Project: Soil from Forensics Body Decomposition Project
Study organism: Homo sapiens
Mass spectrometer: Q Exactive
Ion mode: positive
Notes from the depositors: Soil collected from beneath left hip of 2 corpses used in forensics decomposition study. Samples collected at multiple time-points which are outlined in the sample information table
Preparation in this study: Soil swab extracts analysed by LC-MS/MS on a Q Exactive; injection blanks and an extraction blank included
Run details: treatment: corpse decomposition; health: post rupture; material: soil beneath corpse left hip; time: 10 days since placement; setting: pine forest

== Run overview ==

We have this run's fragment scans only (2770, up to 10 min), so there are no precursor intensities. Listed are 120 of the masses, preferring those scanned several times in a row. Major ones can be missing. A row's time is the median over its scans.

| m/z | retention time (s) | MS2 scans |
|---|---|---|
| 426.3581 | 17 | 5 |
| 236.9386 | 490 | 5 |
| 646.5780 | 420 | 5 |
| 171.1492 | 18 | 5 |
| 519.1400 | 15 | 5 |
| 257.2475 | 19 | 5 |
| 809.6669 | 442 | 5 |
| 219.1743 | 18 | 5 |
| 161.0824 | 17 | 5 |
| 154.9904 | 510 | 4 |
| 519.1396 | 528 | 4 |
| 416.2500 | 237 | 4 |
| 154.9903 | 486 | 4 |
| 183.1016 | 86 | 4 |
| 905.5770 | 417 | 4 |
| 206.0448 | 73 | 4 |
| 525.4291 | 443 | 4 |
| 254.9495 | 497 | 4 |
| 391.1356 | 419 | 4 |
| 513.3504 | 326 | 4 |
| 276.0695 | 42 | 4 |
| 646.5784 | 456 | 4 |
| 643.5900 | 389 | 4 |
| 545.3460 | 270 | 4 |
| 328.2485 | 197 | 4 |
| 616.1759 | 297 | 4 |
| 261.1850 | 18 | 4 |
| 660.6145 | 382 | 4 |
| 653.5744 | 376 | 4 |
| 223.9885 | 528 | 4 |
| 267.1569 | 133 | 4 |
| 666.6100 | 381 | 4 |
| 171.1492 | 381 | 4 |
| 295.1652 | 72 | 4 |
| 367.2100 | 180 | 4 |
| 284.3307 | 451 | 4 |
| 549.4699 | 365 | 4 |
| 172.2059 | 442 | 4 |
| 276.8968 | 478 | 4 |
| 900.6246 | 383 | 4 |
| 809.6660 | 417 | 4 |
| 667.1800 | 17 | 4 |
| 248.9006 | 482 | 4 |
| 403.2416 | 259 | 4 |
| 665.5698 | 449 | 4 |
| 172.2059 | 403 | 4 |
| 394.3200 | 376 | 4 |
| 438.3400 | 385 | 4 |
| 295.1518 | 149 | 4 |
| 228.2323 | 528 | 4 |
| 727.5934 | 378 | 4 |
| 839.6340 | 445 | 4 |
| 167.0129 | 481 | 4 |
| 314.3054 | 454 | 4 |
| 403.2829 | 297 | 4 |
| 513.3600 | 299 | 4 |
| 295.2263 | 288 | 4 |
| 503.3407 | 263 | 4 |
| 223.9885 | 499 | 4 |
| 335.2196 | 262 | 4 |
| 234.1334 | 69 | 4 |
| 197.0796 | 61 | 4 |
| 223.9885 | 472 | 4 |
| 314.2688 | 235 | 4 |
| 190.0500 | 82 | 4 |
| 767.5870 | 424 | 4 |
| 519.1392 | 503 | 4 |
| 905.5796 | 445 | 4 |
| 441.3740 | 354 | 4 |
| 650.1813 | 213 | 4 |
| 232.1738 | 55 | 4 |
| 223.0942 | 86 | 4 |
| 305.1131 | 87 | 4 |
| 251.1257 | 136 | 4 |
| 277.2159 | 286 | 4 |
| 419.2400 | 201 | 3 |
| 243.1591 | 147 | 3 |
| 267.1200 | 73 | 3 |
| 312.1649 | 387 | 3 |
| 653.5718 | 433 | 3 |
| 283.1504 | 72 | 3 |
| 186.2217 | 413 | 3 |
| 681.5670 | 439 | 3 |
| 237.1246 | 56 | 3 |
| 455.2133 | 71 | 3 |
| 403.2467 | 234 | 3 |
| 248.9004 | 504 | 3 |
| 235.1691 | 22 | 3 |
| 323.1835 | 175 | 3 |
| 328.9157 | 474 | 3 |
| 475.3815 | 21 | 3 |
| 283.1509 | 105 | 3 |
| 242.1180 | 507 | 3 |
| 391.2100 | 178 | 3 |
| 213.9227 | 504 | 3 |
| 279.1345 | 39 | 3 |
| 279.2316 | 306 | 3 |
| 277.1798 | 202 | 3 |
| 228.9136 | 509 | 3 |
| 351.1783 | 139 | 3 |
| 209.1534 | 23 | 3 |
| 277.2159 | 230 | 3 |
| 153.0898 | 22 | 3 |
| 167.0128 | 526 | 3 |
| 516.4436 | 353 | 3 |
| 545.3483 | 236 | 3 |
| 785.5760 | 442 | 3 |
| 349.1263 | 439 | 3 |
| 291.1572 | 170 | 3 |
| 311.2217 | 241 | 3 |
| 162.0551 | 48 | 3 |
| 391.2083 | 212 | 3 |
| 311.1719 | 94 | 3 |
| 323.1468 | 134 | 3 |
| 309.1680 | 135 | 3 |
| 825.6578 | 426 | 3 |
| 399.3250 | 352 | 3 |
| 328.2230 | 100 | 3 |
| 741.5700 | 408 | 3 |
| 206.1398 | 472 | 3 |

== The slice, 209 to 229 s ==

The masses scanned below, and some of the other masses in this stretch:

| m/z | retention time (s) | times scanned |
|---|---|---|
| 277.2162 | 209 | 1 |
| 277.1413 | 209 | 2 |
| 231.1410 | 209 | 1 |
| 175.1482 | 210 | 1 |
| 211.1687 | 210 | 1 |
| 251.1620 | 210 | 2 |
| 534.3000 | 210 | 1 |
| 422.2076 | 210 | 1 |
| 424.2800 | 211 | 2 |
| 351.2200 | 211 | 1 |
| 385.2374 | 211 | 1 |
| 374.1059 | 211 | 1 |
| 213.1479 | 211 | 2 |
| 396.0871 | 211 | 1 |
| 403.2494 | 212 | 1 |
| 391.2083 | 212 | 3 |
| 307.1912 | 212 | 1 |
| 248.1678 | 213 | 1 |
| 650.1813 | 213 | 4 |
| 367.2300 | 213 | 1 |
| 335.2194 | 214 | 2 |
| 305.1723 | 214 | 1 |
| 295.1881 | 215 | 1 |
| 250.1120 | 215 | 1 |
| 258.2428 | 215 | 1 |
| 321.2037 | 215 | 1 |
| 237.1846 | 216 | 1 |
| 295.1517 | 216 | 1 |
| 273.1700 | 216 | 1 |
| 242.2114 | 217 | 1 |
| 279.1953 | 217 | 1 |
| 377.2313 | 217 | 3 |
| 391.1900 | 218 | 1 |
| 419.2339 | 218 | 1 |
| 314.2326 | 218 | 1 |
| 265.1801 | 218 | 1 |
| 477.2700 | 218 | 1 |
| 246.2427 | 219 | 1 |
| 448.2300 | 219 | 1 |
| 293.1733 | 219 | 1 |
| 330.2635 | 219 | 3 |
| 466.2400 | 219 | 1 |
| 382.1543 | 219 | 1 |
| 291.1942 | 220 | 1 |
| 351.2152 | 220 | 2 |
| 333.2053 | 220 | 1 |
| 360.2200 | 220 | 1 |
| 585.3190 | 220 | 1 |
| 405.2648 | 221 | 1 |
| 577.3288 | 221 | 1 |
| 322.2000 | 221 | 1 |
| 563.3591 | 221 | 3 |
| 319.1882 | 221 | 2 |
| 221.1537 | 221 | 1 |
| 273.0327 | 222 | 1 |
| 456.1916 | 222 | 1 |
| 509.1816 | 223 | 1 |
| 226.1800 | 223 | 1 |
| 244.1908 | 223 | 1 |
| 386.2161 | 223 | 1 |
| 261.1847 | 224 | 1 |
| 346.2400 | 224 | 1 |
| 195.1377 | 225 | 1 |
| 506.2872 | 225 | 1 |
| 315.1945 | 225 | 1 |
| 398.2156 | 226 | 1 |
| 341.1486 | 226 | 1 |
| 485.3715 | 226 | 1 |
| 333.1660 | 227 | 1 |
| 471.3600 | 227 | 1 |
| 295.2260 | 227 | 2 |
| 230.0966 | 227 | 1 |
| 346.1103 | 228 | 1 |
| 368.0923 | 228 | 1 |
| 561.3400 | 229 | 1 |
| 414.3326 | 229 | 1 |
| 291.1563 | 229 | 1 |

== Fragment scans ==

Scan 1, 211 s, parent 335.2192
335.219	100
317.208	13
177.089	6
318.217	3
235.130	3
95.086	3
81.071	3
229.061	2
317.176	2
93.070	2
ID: Best ion formula, uncertain: C18H32NaO4+.
Peaks:
81.071: C6H9+
93.070: C7H9+
95.086: C7H11+
177.089: C9H14NaO2+
235.130: C12H20NaO3+
317.208: C18H30NaO3+ (loss of H2O)
335.219: C18H32NaO4+ precursor

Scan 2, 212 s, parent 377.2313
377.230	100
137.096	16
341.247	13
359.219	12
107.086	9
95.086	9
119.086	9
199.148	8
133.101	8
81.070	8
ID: The ion is C22H33O5+.
Peaks:
81.070: C6H9+
95.086: C7H11+
107.086: C8H11+
119.086: C9H11+
137.096: C9H13O+
199.148: C15H19+
377.230: C22H33O5+ precursor

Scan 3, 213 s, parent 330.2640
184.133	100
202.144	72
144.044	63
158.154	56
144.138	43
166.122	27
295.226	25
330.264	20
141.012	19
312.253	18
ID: The ion is C18H36NO4+.
Peaks:
144.138: C8H18NO+
158.154: C9H20NO+
166.122: C10H16NO+
184.133: C10H18NO2+
202.144: C10H20NO3+
295.226: C18H31O3+ (loss of H2O + NH3)
312.253: C18H34NO3+ (loss of H2O)
330.264: C18H36NO4+ precursor

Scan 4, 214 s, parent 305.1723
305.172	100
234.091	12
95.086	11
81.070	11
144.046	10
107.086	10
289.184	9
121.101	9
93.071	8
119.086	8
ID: The ion is C16H26NaO4+. Another ion of the same compound would help confirm this.
Peaks:
81.070: C6H9+
95.086: C7H11+
107.086: C8H11+
119.086: C9H11+
305.172: C16H26NaO4+ precursor

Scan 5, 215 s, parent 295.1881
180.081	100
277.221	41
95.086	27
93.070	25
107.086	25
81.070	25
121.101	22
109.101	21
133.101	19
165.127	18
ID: Best ion formula, uncertain: C17H27O4+. Another ion of the same compound would help confirm this.
Peaks:
81.070: C6H9+
93.070: C7H9+
95.086: C7H11+
107.086: C8H11+
109.101: C8H13+
165.127: C11H17O+

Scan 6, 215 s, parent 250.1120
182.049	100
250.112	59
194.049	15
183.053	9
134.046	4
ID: Likely formula C11H15N5S ([M+H]+, ion C11H16N5S+).
Peaks:
182.049: C6H8N5S+ (loss of C5H8)
194.049: C7H8N5S+ (loss of C4H8)
250.112: C11H16N5S+ precursor
Candidates for C11H15N5S [M+H]+, with the chance of each:
N-(3-methylbut-2-enyl)-2-methylsulfanyl-7H-purin-6-amine, CSc1nc(NCC=C(C)C)c2[nH]cnc2n1, p=0.34
none of these, p=0.66

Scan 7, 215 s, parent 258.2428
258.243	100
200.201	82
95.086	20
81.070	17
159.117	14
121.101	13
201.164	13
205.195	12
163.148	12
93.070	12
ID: Best ion formula, uncertain: C15H32NO2+.
Peaks:
81.070: C6H9+
93.070: C7H9+
95.086: C7H11+
163.148: C12H19+
200.201: C12H26NO+ (loss of C3H6O)
205.195: C15H25+ (loss of 2 H2O + NH3)
258.243: C15H32NO2+ precursor

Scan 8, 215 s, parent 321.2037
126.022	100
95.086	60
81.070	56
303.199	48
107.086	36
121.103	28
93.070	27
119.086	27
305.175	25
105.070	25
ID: By mass alone: 119.086 C9H11+, 107.086 C8H11+, 105.070 C8H9+, 95.086 C7H11+, 93.070 C7H9+, 81.070 C6H9+.

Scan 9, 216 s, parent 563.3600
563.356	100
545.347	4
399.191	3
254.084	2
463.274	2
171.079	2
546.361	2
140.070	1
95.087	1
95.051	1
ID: By mass alone: 95.087 C7H11+.

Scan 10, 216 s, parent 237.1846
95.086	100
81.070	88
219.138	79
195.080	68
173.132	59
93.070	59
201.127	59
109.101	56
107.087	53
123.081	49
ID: The ion is C15H25O2+.
Peaks:
81.070: C6H9+
93.070: C7H9+
95.086: C7H11+
109.101: C8H13+
123.081: C8H11O+
173.132: C13H17+

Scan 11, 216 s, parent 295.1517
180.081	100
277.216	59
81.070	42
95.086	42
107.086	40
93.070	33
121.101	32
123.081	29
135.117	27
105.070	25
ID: By mass alone: 107.086 C8H11+, 105.070 C8H9+, 95.086 C7H11+, 93.070 C7H9+, 81.070 C6H9+.

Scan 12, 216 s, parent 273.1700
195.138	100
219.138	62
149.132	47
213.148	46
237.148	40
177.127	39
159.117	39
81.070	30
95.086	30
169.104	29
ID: Likely formula C14H24O5 ([M+H]+, ion C14H25O5+).
Peaks:
81.070: C6H9+
95.086: C7H11+
149.132: C11H17+
177.127: C12H17O+
195.138: C12H19O2+ (loss of C2H6O3)
213.148: C12H21O3+ (loss of C2H4O2)
219.138: C14H19O2+ (loss of 3 H2O)
237.148: C14H21O3+ (loss of 2 H2O)
Candidates for C14H24O5 [M+H]+, with the chance of each:
8-[5-(carboxymethyl)oxolan-2-yl]octanoic acid, O=C(O)CCCCCCCC1CCC(CC(=O)O)O1, p=0.34
none of these, p=0.66

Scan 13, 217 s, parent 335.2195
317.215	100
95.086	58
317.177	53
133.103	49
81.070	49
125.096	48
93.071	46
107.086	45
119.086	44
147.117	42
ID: By mass alone: 119.086 C9H11+, 107.086 C8H11+, 95.086 C7H11+, 81.070 C6H9+.

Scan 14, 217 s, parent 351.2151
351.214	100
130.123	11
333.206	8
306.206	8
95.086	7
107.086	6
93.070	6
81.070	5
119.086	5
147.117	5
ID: Losses from the precursor: H2O to 333.206. By mass alone: 119.086 C9H11+, 107.086 C8H11+, 95.086 C7H11+, 93.070 C7H9+, 81.070 C6H9+.

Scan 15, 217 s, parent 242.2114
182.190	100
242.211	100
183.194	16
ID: Likely formula C14H27NO2 ([M+H]+, ion C14H28NO2+).
Peaks:
182.190: C12H24N+ (loss of C2H4O2)
242.211: C14H28NO2+ precursor

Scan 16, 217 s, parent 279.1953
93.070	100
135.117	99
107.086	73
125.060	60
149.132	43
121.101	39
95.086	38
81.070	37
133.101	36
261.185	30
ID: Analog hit: FA 18:3;O | [M+H-H2O]+ | delta +1.9793 | +O -CH2. Ion formula C17H27O3+. Treat the relationship as a lead only.
Peaks:
81.070: C6H9+
93.070: C7H9+
95.086: C7H11+
107.086: C8H11+
149.132: C11H17+
261.185: C17H25O2+ (loss of H2O)

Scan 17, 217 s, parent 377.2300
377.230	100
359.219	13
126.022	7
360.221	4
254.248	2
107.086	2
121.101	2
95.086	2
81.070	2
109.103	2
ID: Likely formula C20H34O5 ([M+Na]+, ion C20H34NaO5+).
Peaks:
81.070: C6H9+
95.086: C7H11+
107.086: C8H11+
359.219: C20H32NaO4+ (loss of H2O)
377.230: C20H34NaO5+ precursor

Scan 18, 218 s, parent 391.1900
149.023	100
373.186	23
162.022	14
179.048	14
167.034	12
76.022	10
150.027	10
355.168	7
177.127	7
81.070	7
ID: By mass alone: 81.070 C6H9+.

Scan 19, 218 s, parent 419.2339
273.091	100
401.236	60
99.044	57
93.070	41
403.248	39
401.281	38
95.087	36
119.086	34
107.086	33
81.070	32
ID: By mass alone: 119.086 C9H11+, 107.086 C8H11+, 93.070 C7H9+, 81.070 C6H9+.

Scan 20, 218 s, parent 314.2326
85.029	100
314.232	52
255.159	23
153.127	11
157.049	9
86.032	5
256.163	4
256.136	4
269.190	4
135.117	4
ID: [M+H]+ of CAR 10:1, C17H31NO4 (rule-based lipid annotation).
Peaks:
85.029: C4H5O2+
153.127: C10H17O+
157.049: C7H9O4+
255.159: C14H23O4+ (loss of C3H9N)
314.232: C17H32NO4+ precursor

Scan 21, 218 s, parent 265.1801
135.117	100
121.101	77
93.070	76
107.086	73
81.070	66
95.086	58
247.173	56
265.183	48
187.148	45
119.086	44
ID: The ion is C16H25O3+.
Peaks:
81.070: C6H9+
93.070: C7H9+
95.086: C7H11+
107.086: C8H11+
119.086: C9H11+
187.148: C14H19+ (loss of C2H6O3)
265.183: C16H25O3+ precursor

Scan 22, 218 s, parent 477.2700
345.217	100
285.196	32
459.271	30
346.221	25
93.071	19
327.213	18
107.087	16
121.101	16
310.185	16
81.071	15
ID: Unknown.

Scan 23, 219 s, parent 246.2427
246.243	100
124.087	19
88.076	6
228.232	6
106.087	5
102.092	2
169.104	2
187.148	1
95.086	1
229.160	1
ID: The ion is C14H32NO2+.

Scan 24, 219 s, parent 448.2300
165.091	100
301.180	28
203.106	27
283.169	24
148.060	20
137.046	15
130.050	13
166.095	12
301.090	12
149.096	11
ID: By mass alone: 130.050 C5H8NO3+.

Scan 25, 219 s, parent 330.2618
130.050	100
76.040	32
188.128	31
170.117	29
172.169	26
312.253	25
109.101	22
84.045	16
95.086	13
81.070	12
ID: Best ion formula, uncertain: C18H36NO4+.
Peaks:
76.040: C2H6NO2+
81.070: C6H9+
84.045: C4H6NO+
95.086: C7H11+
109.101: C8H13+
130.050: C5H8NO3+
170.117: C9H16NO2+
172.169: C10H22NO+
188.128: C9H18NO3+
312.253: C18H34NO3+ (loss of H2O)

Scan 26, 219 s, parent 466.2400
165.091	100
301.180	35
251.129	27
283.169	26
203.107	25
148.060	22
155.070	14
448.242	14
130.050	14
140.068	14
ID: By mass alone: 130.050 C5H8NO3+.

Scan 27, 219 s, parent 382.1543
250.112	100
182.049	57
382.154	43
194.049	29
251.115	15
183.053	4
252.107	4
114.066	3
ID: [M+H]+ of C16H23N5O4S, probably CSc1nc(NCC=C(C)C)c2ncn(C3OC(CO)C(O)C3O)c2n1. Likely class: Purine nucleosides.
Candidates for C16H23N5O4S [M+H]+, with the chance of each:
CSc1nc(NCC=C(C)C)c2ncn(C3OC(CO)C(O)C3O)c2n1, p=0.75
none of these, p=0.25

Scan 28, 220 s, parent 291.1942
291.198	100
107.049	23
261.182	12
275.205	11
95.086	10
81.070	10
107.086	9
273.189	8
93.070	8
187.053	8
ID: Best ion formula, uncertain: C18H27O3+. This scan alone may not settle the call.
Peaks:
81.070: C6H9+
93.070: C7H9+
95.086: C7H11+
107.049: C7H7O+
107.086: C8H11+
291.198: C18H27O3+ precursor

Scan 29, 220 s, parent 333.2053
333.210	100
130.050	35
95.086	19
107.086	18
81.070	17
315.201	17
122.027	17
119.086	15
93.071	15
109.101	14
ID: By mass alone: 130.050 C5H8NO3+, 119.086 C9H11+, 109.101 C8H13+, 107.086 C8H11+, 95.086 C7H11+, 81.070 C6H9+.

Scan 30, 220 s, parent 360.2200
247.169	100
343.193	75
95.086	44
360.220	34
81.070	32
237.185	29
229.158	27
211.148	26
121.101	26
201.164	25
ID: Best ion formula, uncertain: C18H34NO4S+.
Peaks:
81.070: C6H9+
95.086: C7H11+
201.164: C15H21+
211.148: C16H19+
229.158: C16H21O+
237.185: C15H25O2+
247.169: C16H23O2+
343.193: C18H31O4S+ (loss of NH3)
360.220: C18H34NO4S+ precursor

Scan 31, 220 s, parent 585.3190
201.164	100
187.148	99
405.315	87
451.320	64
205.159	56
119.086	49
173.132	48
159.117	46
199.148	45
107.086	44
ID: By mass alone: 173.132 C13H17+, 119.086 C9H11+, 107.086 C8H11+.

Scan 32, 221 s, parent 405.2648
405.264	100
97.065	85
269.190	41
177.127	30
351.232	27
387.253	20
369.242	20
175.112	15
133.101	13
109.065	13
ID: Likely formula C24H36O5 ([M+H]+, ion C24H37O5+).
Peaks:
97.065: C6H9O+
109.065: C7H9O+
175.112: C12H15O+
177.127: C12H17O+
269.190: C19H25O+
351.232: C24H31O2+ (loss of 3 H2O)
369.242: C24H33O3+ (loss of 2 H2O)
387.253: C24H35O4+ (loss of H2O)
405.264: C24H37O5+ precursor

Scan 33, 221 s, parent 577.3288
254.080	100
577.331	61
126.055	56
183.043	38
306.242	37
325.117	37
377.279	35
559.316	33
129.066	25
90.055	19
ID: By mass alone: 129.066 C5H9N2O2+, 90.055 C3H8NO2+.

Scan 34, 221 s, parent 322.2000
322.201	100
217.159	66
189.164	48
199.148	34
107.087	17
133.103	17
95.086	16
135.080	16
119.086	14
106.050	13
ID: Likely formula C18H27NO4 ([M+H]+, ion C18H28NO4+).
Peaks:
95.086: C7H11+
106.050: C3H8NO3+
119.086: C9H11+
135.080: C9H11O+
189.164: C14H21+
199.148: C15H19+
217.159: C15H21O+
322.201: C18H28NO4+ precursor

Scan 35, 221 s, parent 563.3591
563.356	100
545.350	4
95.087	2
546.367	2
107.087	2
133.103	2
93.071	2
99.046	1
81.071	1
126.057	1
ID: Losses from the precursor: H2O to 545.350.

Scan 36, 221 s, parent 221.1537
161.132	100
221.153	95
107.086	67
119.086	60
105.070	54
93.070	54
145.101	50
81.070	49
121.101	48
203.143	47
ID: The ion is C14H21O2+.
Peaks:
81.070: C6H9+
93.070: C7H9+
105.070: C8H9+
107.086: C8H11+
119.086: C9H11+
161.132: C12H17+ (loss of C2H4O2)
203.143: C14H19O+ (loss of H2O)
221.153: C14H21O2+ precursor

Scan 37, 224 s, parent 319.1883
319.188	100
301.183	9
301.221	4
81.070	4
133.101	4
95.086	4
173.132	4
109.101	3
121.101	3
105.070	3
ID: Losses from the precursor: C6H10O4 to 173.132. By mass alone: 173.132 C13H17+, 109.101 C8H13+, 105.070 C8H9+, 95.086 C7H11+, 81.070 C6H9+.

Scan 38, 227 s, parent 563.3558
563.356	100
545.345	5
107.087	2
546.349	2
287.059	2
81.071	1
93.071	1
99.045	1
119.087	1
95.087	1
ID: Losses from the precursor: H2O to 545.345. By mass alone: 81.071 C6H9+.

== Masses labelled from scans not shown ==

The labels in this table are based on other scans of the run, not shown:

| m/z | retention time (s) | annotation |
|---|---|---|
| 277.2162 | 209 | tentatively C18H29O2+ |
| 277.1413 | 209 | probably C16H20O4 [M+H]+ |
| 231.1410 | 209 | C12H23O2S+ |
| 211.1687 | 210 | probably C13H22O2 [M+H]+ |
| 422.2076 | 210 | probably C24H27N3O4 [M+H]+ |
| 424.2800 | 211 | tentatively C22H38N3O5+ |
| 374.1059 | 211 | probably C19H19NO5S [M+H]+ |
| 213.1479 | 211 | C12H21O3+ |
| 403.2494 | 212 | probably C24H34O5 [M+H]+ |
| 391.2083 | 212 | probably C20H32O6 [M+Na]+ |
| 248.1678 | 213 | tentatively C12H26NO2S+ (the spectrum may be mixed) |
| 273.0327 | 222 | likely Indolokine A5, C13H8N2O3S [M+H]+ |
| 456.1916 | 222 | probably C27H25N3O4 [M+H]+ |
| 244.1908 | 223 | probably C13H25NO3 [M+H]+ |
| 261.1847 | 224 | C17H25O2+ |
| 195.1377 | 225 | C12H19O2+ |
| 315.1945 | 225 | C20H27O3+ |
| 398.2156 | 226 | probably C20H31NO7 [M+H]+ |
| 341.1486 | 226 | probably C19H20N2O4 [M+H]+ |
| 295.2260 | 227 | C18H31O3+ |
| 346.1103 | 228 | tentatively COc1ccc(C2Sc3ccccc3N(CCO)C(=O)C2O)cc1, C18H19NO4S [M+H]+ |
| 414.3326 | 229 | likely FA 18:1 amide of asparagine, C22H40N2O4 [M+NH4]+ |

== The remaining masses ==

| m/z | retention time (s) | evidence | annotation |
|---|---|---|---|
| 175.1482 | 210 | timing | probably [M+H-2H2O]+ of the molecule that gives 211.1687 (C13H22O2) |
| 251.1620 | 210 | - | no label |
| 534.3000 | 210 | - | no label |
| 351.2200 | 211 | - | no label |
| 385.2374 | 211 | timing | probably [M+H-H2O]+ of the molecule that gives 403.2494 (C24H34O5) |
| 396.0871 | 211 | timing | probably [M+Na]+ of the molecule that gives 374.1059 (C19H19NO5S) |
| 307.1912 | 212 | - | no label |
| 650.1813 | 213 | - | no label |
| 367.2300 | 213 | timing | probably [M+H-2H2O]+ of the molecule that gives 403.2494 (C24H34O5) |
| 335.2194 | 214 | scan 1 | tentatively C18H32NaO4+ |
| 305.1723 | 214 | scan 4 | probably C16H26NaO4+ |
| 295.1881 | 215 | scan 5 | tentatively C17H27O4+ |
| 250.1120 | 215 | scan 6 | probably C11H15N5S [M+H]+ |
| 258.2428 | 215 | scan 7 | tentatively C15H32NO2+ |
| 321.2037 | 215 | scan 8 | no label |
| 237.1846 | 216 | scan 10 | C15H25O2+ |
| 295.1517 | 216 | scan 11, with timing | probably [M+Na]+ of the molecule that gives 273.1700 (C14H24O5) |
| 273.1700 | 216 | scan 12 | probably C14H24O5 [M+H]+ |
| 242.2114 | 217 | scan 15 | probably C14H27NO2 [M+H]+ |
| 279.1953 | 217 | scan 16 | C17H27O3+ |
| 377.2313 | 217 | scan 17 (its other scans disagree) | probably C20H34O5 [M+Na]+ |
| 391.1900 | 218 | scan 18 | no label |
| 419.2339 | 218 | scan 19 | no label |
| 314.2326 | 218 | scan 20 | CAR 10:1, C17H31NO4 [M+H]+ |
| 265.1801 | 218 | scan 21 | C16H25O3+ |
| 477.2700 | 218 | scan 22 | no label |
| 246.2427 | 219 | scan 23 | probably C14H32NO2+ |
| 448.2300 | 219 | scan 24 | no label |
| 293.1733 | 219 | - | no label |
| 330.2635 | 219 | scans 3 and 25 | C18H36NO4+ |
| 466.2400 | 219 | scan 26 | no label |
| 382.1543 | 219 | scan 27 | likely CSc1nc(NCC=C(C)C)c2ncn(C3OC(CO)C(O)C3O)c2n1, C16H23N5O4S [M+H]+ |
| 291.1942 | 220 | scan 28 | tentatively C18H27O3+ |
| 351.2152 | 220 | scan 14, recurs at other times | no label (perhaps background, or a peak's tail) |
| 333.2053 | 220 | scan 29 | no label |
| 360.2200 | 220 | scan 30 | tentatively C18H34NO4S+ |
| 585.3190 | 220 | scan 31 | no label |
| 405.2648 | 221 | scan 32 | probably C24H36O5 [M+H]+ |
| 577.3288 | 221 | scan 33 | no label |
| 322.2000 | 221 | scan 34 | probably C18H27NO4 [M+H]+ |
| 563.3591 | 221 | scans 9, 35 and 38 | no label |
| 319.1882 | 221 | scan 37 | no label |
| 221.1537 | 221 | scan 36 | C14H21O2+ |
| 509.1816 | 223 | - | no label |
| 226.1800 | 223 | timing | probably [M+H-H2O]+ of the molecule that gives 244.1908 (C13H25NO3) |
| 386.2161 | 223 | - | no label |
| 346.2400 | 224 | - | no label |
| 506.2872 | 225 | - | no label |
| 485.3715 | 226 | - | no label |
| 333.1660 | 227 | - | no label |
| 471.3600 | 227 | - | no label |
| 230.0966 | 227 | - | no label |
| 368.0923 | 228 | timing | probably [M+Na]+ of the molecule that gives 346.1103 (tentatively COc1ccc(C2Sc3ccccc3N(CCO)C(=O)C2O)cc1) |
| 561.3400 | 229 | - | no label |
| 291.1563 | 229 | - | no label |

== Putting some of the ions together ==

- At 210 s, 2 masses probably come from one molecule, C13H22O2: 211.1687 [M+H]+ and 175.1482 [M+H-2H2O]+.
- At 211 s, 2 masses probably come from one molecule, C19H19NO5S: 374.1059 [M+H]+ and 396.0871 [M+Na]+.
- At 212 s, 3 masses probably come from one molecule, C24H34O5: 403.2494 [M+H]+, 385.2374 [M+H-H2O]+ and 367.2300 [M+H-2H2O]+.
- At 216 s, 2 masses probably come from one molecule, C14H24O5: 273.1700 [M+H]+ and 295.1517 [M+Na]+.
- At 223 s, 2 masses probably come from one molecule, C13H25NO3: 244.1908 [M+H]+ and 226.1800 [M+H-H2O]+.
- At 228 s, 2 masses probably come from one molecule, tentatively COc1ccc(C2Sc3ccccc3N(CCO)C(=O)C2O)cc1 (C18H19NO4S): 346.1103 [M+H]+ and 368.0923 [M+Na]+.